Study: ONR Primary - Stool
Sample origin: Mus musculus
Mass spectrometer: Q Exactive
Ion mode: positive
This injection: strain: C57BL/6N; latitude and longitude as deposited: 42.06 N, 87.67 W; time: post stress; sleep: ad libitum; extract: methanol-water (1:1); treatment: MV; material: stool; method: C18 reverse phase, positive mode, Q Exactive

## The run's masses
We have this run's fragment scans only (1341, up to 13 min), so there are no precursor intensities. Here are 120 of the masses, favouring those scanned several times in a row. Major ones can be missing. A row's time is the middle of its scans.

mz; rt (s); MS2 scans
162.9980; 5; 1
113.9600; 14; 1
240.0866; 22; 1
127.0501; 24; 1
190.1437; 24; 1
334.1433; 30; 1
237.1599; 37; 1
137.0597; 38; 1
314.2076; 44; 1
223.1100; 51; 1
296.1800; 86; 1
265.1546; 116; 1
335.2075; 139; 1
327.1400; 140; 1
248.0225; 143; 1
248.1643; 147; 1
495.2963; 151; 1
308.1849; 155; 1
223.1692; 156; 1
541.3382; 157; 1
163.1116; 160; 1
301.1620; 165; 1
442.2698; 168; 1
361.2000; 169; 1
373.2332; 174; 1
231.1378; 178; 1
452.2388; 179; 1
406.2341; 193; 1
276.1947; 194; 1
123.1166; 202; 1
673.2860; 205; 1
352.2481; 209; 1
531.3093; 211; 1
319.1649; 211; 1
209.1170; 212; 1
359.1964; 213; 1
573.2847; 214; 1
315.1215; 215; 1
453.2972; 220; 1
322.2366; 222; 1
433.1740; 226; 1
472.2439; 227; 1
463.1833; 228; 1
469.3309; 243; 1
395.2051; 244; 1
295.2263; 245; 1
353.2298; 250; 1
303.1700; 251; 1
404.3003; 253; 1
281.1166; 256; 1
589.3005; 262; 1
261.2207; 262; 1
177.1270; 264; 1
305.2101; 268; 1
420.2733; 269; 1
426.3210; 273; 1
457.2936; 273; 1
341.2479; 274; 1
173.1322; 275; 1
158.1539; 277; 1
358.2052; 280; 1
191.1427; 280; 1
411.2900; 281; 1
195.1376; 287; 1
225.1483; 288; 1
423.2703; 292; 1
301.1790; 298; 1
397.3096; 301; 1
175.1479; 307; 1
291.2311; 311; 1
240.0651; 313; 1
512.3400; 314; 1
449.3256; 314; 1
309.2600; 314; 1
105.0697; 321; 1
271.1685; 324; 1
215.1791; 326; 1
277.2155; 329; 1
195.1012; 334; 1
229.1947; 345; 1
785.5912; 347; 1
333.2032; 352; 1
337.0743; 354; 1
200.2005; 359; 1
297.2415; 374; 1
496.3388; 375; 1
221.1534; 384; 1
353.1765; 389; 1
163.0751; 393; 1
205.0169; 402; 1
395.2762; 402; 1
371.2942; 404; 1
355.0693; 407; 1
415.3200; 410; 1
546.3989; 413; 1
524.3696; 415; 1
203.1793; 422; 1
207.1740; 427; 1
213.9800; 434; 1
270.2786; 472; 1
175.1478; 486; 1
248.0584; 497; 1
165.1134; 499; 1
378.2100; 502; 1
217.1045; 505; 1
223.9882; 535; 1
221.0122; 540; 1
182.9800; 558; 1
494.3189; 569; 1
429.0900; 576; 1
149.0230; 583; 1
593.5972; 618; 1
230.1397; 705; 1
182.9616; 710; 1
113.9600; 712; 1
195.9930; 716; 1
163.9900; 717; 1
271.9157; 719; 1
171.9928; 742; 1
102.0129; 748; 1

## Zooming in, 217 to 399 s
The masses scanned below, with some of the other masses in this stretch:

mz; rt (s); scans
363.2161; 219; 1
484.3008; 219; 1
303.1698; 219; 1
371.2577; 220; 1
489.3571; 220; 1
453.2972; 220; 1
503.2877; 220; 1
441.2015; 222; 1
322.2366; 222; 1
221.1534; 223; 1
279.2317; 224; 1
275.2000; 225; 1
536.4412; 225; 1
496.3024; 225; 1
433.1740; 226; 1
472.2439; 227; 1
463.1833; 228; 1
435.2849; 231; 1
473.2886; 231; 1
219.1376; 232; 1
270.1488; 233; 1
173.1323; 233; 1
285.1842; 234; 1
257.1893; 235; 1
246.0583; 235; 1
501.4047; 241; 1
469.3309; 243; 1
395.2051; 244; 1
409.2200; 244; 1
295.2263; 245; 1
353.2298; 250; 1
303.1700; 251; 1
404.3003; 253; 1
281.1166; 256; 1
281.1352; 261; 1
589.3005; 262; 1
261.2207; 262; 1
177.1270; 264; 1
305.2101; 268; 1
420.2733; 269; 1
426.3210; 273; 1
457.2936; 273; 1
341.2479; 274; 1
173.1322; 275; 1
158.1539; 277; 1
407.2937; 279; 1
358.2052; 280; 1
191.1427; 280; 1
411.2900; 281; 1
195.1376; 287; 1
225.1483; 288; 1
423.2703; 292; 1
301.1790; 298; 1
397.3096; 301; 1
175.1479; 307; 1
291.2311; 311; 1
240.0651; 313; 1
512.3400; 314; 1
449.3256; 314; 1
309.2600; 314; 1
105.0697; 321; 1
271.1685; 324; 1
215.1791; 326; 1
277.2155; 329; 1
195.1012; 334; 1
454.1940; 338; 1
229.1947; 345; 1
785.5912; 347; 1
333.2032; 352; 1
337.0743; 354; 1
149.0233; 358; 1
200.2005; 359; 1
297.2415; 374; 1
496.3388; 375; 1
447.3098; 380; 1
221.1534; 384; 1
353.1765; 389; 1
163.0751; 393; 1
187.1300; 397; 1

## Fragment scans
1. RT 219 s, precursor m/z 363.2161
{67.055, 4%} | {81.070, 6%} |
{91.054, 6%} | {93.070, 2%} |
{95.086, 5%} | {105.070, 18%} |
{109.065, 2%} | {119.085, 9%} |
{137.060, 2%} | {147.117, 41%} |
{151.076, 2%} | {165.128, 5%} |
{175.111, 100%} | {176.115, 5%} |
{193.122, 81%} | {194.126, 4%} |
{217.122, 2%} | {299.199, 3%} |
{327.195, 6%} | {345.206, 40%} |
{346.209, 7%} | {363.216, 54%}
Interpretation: The ion is C21H31O5+.
Assigned peaks: 363.216: C21H31O5+ precursor | 345.206: C21H29O4+ | 327.195: C21H27O3+ | 193.122: C12H17O2+ | 175.111: C12H15O+ | 165.128: C11H17O+ | 147.117: C11H15+ | 119.085: C9H11+ | 105.070: C8H9+ | 95.086: C7H11+ | 91.054: C7H7+ | 81.070: C6H9+ | 67.055: C5H7+

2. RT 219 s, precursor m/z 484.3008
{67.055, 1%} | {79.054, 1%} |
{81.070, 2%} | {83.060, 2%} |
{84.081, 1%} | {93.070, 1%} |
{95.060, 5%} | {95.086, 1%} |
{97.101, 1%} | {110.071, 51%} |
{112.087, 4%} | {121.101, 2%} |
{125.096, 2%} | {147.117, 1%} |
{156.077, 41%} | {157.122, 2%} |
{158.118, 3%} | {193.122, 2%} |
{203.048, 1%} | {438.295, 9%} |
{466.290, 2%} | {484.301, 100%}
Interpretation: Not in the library, but it fragments like a known compound (CCCCCCCCCCCC(=O)NC(Cc1c[nH]cn1)C(=O)O) offset by +146.0579 = +C6H10O4. So [M+H]+ of C24H41N3O7. The formula is firmer than the structure.
Assigned peaks: 484.301: C24H42N3O7+ precursor | 466.290: C24H40N3O6+ | 438.295: C23H40N3O5+ | 156.077: C6H10N3O2+ | 112.087: C5H10N3+ | 110.071: C5H8N3+ | 95.086: C7H11+ | 95.060: C5H7N2+ | 83.060: C4H7N2+ | 81.070: C6H9+ | 67.055: C5H7+

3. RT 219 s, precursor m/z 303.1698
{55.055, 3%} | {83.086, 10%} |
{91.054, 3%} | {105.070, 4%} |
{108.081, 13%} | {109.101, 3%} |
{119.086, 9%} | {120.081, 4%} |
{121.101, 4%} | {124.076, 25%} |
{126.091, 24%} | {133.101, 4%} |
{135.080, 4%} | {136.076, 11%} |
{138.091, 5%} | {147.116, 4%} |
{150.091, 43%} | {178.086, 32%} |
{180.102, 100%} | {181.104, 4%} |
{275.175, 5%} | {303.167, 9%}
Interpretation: The ion is C17H23N2O3+.
Assigned peaks: 303.167: C17H23N2O3+ precursor | 275.175: C16H23N2O2+ | 180.102: C10H14NO2+ | 178.086: C10H12NO2+ | 150.091: C9H12NO+ | 138.091: C8H12NO+ | 136.076: C8H10NO+ | 126.091: C7H12NO+ | 124.076: C7H10NO+ | 119.086: C9H11+ | 108.081: C7H10N+ | 105.070: C8H9+ | 83.086: C6H11+

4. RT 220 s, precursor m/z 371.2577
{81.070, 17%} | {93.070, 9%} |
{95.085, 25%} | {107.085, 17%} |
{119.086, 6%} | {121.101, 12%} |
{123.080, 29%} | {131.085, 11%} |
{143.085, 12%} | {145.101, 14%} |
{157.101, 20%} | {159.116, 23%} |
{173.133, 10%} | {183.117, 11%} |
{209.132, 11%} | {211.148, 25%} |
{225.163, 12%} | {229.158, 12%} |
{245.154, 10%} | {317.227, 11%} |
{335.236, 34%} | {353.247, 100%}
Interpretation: The ion is C24H35O3+. Likely class: Steroids and steroid derivatives.
Assigned peaks: 353.247: C24H33O2+ | 335.236: C24H31O+ | 317.227: C24H29+ | 245.154: C16H21O2+ | 229.158: C16H21O+ | 225.163: C17H21+ | 211.148: C16H19+ | 209.132: C16H17+ | 183.117: C14H15+ | 173.133: C13H17+ | 159.116: C12H15+ | 157.101: C12H13+ | 145.101: C11H13+ | 143.085: C11H11+ | 131.085: C10H11+ | 123.080: C8H11O+ | 121.101: C9H13+ | 119.086: C9H11+ | 107.085: C8H11+ | 95.085: C7H11+ | 93.070: C7H9+ | 81.070: C6H9+

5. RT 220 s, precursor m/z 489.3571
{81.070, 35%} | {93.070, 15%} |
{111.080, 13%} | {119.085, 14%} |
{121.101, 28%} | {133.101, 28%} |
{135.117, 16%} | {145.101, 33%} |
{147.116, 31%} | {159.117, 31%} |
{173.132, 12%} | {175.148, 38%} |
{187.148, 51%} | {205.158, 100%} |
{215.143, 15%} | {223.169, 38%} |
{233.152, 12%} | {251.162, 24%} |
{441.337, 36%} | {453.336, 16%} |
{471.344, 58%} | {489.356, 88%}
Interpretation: The ion is C30H49O5+.
Assigned peaks: 489.356: C30H49O5+ precursor | 453.336: C30H45O3+ | 441.337: C29H45O3+ | 223.169: C14H23O2+ | 215.143: C15H19O+ | 205.158: C14H21O+ | 187.148: C14H19+ | 175.148: C13H19+ | 173.132: C13H17+ | 159.117: C12H15+ | 147.116: C11H15+ | 145.101: C11H13+ | 135.117: C10H15+ | 133.101: C10H13+ | 121.101: C9H13+ | 119.085: C9H11+ | 111.080: C7H11O+ | 93.070: C7H9+ | 81.070: C6H9+

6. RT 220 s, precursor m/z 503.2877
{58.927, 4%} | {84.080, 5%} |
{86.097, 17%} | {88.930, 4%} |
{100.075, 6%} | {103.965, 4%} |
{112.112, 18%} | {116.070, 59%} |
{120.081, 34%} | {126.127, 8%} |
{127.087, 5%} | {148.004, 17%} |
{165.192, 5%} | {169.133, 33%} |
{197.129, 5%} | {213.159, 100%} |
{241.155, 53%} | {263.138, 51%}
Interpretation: The ion is C26H39N4O6+.
Assigned peaks: 263.138: C14H19N2O3+ | 241.155: C12H21N2O3+ | 213.159: C11H21N2O2+ | 197.129: C10H17N2O2+ | 169.133: C9H17N2O+ | 127.087: C6H11N2O+ | 126.127: C8H16N+ | 120.081: C8H10N+ | 116.070: C5H10NO2+ | 112.112: C7H14N+ | 100.075: C5H10NO+ | 86.097: C5H12N+ | 84.080: C5H10N+

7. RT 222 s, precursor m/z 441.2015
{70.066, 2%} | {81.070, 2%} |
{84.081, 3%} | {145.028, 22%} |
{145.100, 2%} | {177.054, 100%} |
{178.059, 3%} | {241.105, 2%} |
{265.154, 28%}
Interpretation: Diferuloyl putrescine, COc1cc(C=CC(=O)NCCCCNC(=O)C=Cc2ccc(O)c(OC)c2)ccc1O; C24H28N2O6, [M+H]+. No standard was run. Likely class: Cinnamic acids and derivatives.
Assigned peaks: 265.154: C14H21N2O3+ (piece *NCCCCNC(=O)C=Cc1ccc(O)c(OC)c1) | 177.054: C10H9O3+ feruloyl acylium | 145.028: C9H5O2+
Structure candidates for C24H28N2O6 [M+H]+, most likely first: Diferuloyl putrescine, COc1cc(C=CC(=O)NCCCCNC(=O)C=Cc2ccc(O)c(OC)c2)ccc1O 0.94 | other 0.06

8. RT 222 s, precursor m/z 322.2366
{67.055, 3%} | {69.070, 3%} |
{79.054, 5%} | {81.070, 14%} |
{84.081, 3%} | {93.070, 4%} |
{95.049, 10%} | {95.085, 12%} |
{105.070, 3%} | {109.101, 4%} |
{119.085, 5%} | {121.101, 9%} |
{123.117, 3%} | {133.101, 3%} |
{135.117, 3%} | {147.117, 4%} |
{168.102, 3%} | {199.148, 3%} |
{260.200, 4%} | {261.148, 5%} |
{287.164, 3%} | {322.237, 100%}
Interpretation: The ion is C19H32NO3+.
Assigned peaks: 322.237: C19H32NO3+ precursor | 260.200: C17H26NO+ | 168.102: C9H14NO2+ | 147.117: C11H15+ | 135.117: C10H15+ | 133.101: C10H13+ | 123.117: C9H15+ | 121.101: C9H13+ | 119.085: C9H11+ | 109.101: C8H13+ | 105.070: C8H9+ | 95.085: C7H11+ | 95.049: C6H7O+ | 93.070: C7H9+ | 81.070: C6H9+ | 79.054: C6H7+ | 69.070: C5H9+ | 67.055: C5H7+

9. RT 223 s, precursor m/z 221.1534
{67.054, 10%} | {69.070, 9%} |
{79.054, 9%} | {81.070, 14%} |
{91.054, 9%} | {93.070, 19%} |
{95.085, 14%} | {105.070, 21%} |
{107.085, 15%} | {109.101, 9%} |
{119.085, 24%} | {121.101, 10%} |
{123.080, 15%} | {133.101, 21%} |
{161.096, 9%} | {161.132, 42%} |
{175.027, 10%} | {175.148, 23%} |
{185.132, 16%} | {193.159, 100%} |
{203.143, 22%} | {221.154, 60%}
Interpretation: The ion is C14H21O2+.
Assigned peaks: 221.154: C14H21O2+ precursor | 203.143: C14H19O+ | 193.159: C13H21O+ | 185.132: C14H17+ | 175.148: C13H19+ | 161.132: C12H17+ | 161.096: C11H13O+ | 133.101: C10H13+ | 123.080: C8H11O+ | 121.101: C9H13+ | 119.085: C9H11+ | 109.101: C8H13+ | 107.085: C8H11+ | 105.070: C8H9+ | 95.085: C7H11+ | 93.070: C7H9+ | 91.054: C7H7+ | 81.070: C6H9+ | 79.054: C6H7+ | 69.070: C5H9+ | 67.054: C5H7+
Structure candidates, most likely first: 1-oxacyclopentadeca-7,10,13-trien-2-one, O=C1CCCCC=CCC=CCC=CCO1 as [M+H]+ 0.06 | 1a,1b-dihomo-jasmonic acid, CCC=CCC1C(=O)CCC1CCCC(=O)O as [M+H-H2O]+ 0.06 | C=C1CCC=C(C)CCC2CC(=O)OCC12 as [M+H]+ 0.03 | other 0.85

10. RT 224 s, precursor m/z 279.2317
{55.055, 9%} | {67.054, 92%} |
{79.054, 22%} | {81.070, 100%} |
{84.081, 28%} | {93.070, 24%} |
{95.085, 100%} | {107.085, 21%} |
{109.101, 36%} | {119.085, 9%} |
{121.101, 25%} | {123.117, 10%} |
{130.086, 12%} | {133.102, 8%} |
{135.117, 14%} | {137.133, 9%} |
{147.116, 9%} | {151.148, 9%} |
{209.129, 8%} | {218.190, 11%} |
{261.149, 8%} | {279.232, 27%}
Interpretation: Level 4: C18H31O2+.
Assigned peaks: 279.232: C18H31O2+ precursor | 151.148: C11H19+ | 147.116: C11H15+ | 137.133: C10H17+ | 135.117: C10H15+ | 133.102: C10H13+ | 123.117: C9H15+ | 121.101: C9H13+ | 119.085: C9H11+ | 109.101: C8H13+ | 107.085: C8H11+ | 95.085: C7H11+ | 93.070: C7H9+ | 81.070: C6H9+ | 79.054: C6H7+ | 67.054: C5H7+ | 55.055: C4H7+

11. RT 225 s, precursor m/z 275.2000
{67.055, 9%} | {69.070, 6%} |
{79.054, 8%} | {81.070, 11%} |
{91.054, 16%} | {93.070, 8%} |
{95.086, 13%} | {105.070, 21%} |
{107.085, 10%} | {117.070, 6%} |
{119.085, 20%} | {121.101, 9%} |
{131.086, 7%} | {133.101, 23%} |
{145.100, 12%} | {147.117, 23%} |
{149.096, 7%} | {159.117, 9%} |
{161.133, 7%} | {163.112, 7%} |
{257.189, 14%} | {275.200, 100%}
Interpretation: The ion is C18H27O2+. Likely class: Fatty Acyls.
Assigned peaks: 275.200: C18H27O2+ precursor | 257.189: C18H25O+ | 163.112: C11H15O+ | 161.133: C12H17+ | 159.117: C12H15+ | 149.096: C10H13O+ | 147.117: C11H15+ | 145.100: C11H13+ | 133.101: C10H13+ | 131.086: C10H11+ | 121.101: C9H13+ | 119.085: C9H11+ | 117.070: C9H9+ | 107.085: C8H11+ | 105.070: C8H9+ | 95.086: C7H11+ | 93.070: C7H9+ | 91.054: C7H7+ | 81.070: C6H9+ | 79.054: C6H7+ | 69.070: C5H9+ | 67.055: C5H7+

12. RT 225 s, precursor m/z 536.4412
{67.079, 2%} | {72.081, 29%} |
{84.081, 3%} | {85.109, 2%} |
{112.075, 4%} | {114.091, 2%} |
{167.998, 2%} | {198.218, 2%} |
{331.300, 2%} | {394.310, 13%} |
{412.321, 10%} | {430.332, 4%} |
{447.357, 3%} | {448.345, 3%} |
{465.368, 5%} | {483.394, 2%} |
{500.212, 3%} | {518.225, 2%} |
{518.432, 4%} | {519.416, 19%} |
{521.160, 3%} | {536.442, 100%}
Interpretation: Ion C31H58N3O4+, likely [M+H]+ of C31H57N3O4; structure open. Likely class: Steroids and steroid derivatives.
Assigned peaks: 536.442: C31H58N3O4+ precursor | 519.416: C31H55N2O4+ | 518.432: C31H56N3O3+ | 483.394: C31H51N2O2+ | 465.368: C27H49N2O4+ | 447.357: C27H47N2O3+ | 331.300: C23H39O+ | 114.091: C6H12NO+ | 112.075: C6H10NO+ | 84.081: C5H10N+ | 72.081: C4H10N+

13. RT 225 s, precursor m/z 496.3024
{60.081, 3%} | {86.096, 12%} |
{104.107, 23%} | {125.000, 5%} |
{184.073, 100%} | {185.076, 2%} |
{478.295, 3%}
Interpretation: [M+H]+ of PC 15:0, C23H46NO8P.
Assigned peaks: 184.073: C5H15NO4P+ | 125.000: C2H6O4P+ | 104.107: C5H14NO+ | 86.096: C5H12N+

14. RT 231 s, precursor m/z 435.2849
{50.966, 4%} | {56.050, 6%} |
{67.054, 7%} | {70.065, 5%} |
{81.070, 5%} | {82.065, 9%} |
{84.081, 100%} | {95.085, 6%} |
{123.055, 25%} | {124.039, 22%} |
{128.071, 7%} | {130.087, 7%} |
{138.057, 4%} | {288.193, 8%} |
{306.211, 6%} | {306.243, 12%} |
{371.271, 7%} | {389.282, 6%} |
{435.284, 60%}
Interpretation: The ion is C24H39N2O5+.
Assigned peaks: 435.284: C24H39N2O5+ precursor | 306.243: C19H32NO2+ | 130.087: C6H12NO2+ | 128.071: C6H10NO2+ | 124.039: C6H6NO2+ | 123.055: C6H7N2O+ | 95.085: C7H11+ | 84.081: C5H10N+ | 82.065: C5H8N+ | 81.070: C6H9+ | 70.065: C4H8N+ | 67.054: C5H7+ | 56.050: C3H6N+

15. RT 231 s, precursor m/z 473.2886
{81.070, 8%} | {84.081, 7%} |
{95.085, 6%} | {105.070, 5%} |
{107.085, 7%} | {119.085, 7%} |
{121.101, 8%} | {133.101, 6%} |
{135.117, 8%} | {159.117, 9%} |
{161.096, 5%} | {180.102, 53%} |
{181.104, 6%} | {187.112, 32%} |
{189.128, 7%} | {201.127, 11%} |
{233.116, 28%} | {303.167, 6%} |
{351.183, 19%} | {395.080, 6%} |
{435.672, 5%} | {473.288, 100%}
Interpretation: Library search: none. No formula scored well. Fragments with one fitting formula: 159.117 C12H15+, 135.117 C10H15+, 133.101 C10H13+, 121.101 C9H13+, 119.085 C9H11+, 107.085 C8H11+, 105.070 C8H9+, 95.085 C7H11+, 84.081 C5H10N+, 81.070 C6H9+.

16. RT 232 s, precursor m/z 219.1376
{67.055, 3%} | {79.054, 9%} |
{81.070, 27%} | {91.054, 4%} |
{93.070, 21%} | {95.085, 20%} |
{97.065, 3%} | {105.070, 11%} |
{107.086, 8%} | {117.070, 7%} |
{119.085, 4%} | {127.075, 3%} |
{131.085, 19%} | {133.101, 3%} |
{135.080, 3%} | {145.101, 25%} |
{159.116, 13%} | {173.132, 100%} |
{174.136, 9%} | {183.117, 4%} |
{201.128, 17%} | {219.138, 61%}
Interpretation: Ion C14H19O2+, likely [M+H]+ of C14H18O2; structure open.
Assigned peaks: 219.138: C14H19O2+ precursor | 201.128: C14H17O+ | 183.117: C14H15+ | 173.132: C13H17+ | 159.116: C12H15+ | 145.101: C11H13+ | 131.085: C10H11+ | 119.085: C9H11+ | 117.070: C9H9+ | 107.086: C8H11+ | 105.070: C8H9+ | 95.085: C7H11+ | 93.070: C7H9+ | 81.070: C6H9+ | 79.054: C6H7+

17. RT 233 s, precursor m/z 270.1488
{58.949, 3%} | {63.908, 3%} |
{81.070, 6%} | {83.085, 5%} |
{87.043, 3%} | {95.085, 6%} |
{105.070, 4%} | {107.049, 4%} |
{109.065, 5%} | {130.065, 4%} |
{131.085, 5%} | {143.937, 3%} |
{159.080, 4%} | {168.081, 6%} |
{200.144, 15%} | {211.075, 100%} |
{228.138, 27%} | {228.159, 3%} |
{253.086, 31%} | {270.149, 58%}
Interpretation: The ion is C17H20NO2+.
Assigned peaks: 270.149: C17H20NO2+ precursor | 228.138: C15H18NO+ | 211.075: C14H11O2+ | 200.144: C14H18N+ | 168.081: C12H10N+ | 159.080: C11H11O+ | 131.085: C10H11+ | 109.065: C7H9O+ | 105.070: C8H9+ | 95.085: C7H11+ | 83.085: C6H11+ | 81.070: C6H9+

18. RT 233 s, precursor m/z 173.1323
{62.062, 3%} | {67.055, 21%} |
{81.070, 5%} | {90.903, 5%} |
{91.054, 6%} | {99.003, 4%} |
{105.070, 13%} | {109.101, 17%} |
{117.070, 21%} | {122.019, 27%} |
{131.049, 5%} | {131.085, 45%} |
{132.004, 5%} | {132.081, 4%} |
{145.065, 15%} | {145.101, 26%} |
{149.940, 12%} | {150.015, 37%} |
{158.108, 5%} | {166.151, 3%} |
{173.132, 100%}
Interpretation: The ion is C13H17+.
Assigned peaks: 173.132: C13H17+ precursor | 158.108: C12H14+• | 145.101: C11H13+ | 131.085: C10H11+ | 117.070: C9H9+ | 109.101: C8H13+ | 105.070: C8H9+ | 91.054: C7H7+ | 81.070: C6H9+ | 67.055: C5H7+

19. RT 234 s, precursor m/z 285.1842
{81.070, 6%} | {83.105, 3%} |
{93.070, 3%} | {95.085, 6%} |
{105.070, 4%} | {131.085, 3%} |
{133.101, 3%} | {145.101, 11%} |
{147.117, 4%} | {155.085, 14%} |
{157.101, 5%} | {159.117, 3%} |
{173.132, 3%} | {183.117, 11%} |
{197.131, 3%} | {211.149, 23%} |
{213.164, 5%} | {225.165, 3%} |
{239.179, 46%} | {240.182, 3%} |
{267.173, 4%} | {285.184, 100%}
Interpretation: The ion is C19H25O2+.
Assigned peaks: 285.184: C19H25O2+ precursor | 267.173: C19H23O+ | 239.179: C18H23+ | 213.164: C16H21+ | 211.149: C16H19+ | 197.131: C15H17+ | 183.117: C14H15+ | 173.132: C13H17+ | 159.117: C12H15+ | 157.101: C12H13+ | 155.085: C12H11+ | 147.117: C11H15+ | 145.101: C11H13+ | 133.101: C10H13+ | 131.085: C10H11+ | 105.070: C8H9+ | 95.085: C7H11+ | 93.070: C7H9+ | 81.070: C6H9+

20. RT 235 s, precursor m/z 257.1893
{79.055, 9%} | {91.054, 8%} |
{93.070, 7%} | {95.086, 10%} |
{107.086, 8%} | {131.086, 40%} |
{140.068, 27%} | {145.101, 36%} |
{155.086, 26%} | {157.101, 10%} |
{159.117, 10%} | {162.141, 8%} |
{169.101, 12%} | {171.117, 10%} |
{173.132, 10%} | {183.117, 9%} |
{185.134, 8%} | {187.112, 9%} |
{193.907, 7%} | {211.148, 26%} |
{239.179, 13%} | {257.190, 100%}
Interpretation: The ion is C18H25O+.
Assigned peaks: 257.190: C18H25O+ precursor | 239.179: C18H23+ | 211.148: C16H19+ | 187.112: C13H15O+ | 183.117: C14H15+ | 173.132: C13H17+ | 171.117: C13H15+ | 169.101: C13H13+ | 162.141: C12H18+• | 159.117: C12H15+ | 157.101: C12H13+ | 155.086: C12H11+ | 145.101: C11H13+ | 131.086: C10H11+ | 107.086: C8H11+ | 95.086: C7H11+ | 93.070: C7H9+ | 91.054: C7H7+ | 79.055: C6H7+

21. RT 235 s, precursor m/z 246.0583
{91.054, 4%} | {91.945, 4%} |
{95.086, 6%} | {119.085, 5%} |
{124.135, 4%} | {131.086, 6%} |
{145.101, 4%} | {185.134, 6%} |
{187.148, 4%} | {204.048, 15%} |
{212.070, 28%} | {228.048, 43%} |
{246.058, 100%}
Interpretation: Ion C13H12NO2S+, likely [M+H]+ of C13H11NO2S; structure open.
Assigned peaks: 246.058: C13H12NO2S+ precursor | 228.048: C13H10NOS+ | 212.070: C13H10NO2+ | 204.048: C11H10NOS+ | 131.086: C10H11+ | 91.054: C7H7+

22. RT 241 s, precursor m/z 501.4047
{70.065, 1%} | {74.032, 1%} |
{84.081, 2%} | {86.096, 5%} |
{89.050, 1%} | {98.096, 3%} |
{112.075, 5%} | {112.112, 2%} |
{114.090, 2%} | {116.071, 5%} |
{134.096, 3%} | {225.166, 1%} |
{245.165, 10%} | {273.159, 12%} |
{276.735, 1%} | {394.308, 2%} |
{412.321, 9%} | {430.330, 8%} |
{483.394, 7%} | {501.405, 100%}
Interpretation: The ion is C31H53N2O3+.
Assigned peaks: 501.405: C31H53N2O3+ precursor | 483.394: C31H51N2O2+ | 430.330: C27H44NO3+ | 412.321: C27H42NO2+ | 273.159: C16H21N2O2+ | 245.165: C15H21N2O+ | 134.096: C9H12N+ | 116.071: C5H10NO2+ | 112.112: C7H14N+ | 112.075: C6H10NO+ | 98.096: C6H12N+ | 86.096: C5H12N+ | 84.081: C5H10N+ | 70.065: C4H8N+

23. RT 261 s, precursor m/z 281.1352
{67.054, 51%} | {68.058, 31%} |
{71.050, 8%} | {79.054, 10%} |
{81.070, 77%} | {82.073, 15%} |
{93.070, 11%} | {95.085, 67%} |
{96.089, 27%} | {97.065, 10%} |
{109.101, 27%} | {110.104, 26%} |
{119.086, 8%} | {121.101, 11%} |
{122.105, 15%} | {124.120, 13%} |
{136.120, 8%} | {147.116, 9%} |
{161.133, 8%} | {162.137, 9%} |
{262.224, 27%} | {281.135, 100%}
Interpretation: The ion is C13H22NaO5+. This ion alone may not settle the call.
Assigned peaks: 281.135: C13H22NaO5+ precursor | 161.133: C12H17+ | 147.116: C11H15+ | 121.101: C9H13+ | 119.086: C9H11+ | 109.101: C8H13+ | 97.065: C6H9O+ | 95.085: C7H11+ | 93.070: C7H9+ | 81.070: C6H9+ | 79.054: C6H7+ | 71.050: C4H7O+ | 67.054: C5H7+

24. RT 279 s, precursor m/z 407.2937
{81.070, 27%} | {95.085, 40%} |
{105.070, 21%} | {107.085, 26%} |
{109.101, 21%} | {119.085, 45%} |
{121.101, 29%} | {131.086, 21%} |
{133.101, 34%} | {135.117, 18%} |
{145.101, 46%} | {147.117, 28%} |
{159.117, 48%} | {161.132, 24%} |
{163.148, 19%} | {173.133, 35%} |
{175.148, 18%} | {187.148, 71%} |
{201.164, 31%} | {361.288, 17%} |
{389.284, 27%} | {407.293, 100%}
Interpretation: Best ion formula, uncertain: C28H39O2+. This ion alone may not settle the call.
Assigned peaks: 407.293: C28H39O2+ precursor | 389.284: C28H37O+ | 361.288: C27H37+ | 201.164: C15H21+ | 187.148: C14H19+ | 175.148: C13H19+ | 173.133: C13H17+ | 163.148: C12H19+ | 161.132: C12H17+ | 159.117: C12H15+ | 147.117: C11H15+ | 145.101: C11H13+ | 135.117: C10H15+ | 133.101: C10H13+ | 131.086: C10H11+ | 121.101: C9H13+ | 119.085: C9H11+ | 109.101: C8H13+ | 107.085: C8H11+ | 105.070: C8H9+ | 95.085: C7H11+ | 81.070: C6H9+

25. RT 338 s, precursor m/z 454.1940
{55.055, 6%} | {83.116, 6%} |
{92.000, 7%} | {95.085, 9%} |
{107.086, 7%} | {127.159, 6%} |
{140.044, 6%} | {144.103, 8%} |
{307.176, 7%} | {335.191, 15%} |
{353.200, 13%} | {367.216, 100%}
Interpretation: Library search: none. No formula scored well. Fragments with one fitting formula: 107.086 C8H11+, 95.085 C7H11+, 55.055 C4H7+.

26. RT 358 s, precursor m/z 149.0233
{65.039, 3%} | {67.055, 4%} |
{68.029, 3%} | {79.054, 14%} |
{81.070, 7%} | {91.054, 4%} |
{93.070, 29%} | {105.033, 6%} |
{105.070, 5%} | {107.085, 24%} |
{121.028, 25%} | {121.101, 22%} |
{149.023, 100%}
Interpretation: The ion is C8H5O3+.

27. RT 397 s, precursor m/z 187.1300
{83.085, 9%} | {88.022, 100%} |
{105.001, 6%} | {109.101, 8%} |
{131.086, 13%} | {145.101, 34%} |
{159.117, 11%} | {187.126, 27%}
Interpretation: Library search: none. No formula scored well.

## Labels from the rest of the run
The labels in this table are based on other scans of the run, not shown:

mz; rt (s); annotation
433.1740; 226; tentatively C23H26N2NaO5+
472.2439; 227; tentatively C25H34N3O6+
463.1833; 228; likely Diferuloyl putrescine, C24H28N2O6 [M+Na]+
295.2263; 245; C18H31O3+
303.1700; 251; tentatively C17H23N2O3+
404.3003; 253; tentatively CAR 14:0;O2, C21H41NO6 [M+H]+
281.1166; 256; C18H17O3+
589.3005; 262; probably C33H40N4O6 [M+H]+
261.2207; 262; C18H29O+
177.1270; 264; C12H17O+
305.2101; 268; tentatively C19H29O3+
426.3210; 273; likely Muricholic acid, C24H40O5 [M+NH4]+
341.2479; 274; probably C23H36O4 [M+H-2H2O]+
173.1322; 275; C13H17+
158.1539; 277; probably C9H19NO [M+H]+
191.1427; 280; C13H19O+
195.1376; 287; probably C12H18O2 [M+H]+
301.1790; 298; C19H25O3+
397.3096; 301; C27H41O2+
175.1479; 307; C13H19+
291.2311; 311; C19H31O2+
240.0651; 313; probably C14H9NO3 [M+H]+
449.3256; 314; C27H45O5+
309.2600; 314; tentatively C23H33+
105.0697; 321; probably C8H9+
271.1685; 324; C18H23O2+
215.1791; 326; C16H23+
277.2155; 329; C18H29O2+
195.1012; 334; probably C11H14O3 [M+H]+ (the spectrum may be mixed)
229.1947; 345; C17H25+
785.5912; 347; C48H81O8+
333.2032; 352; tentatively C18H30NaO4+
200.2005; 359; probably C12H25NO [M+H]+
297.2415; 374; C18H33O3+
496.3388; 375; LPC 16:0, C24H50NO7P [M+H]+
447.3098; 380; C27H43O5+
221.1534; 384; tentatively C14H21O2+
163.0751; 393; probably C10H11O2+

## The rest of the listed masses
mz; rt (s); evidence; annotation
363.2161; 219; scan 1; C21H31O5+
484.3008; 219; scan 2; probably C24H41N3O7 [M+H]+
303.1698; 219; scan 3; C17H23N2O3+
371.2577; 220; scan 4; C24H35O3+
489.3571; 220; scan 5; C30H49O5+
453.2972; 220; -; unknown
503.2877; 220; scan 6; C26H39N4O6+
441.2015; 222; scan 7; Diferuloyl putrescine, C24H28N2O6 [M+H]+
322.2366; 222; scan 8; C19H32NO3+
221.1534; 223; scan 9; C14H21O2+
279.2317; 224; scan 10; C18H31O2+
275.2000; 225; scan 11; C18H27O2+
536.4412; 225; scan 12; probably C31H57N3O4 [M+H]+
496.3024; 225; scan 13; PC 15:0, C23H46NO8P [M+H]+
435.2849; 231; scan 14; C24H39N2O5+
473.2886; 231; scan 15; unknown
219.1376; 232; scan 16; probably C14H18O2 [M+H]+
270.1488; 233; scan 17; C17H20NO2+
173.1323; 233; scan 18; C13H17+
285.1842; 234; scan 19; C19H25O2+
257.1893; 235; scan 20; C18H25O+
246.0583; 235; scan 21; probably C13H11NO2S [M+H]+
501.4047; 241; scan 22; C31H53N2O3+
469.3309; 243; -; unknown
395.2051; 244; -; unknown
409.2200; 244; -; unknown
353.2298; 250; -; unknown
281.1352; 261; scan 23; probably C13H22NaO5+
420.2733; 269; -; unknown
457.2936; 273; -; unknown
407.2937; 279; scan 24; tentatively C28H39O2+
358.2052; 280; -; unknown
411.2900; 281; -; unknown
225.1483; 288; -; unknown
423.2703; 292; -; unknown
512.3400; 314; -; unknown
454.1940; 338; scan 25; unknown
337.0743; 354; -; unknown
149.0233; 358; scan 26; probably C8H5O3+
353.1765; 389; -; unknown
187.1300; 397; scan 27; unknown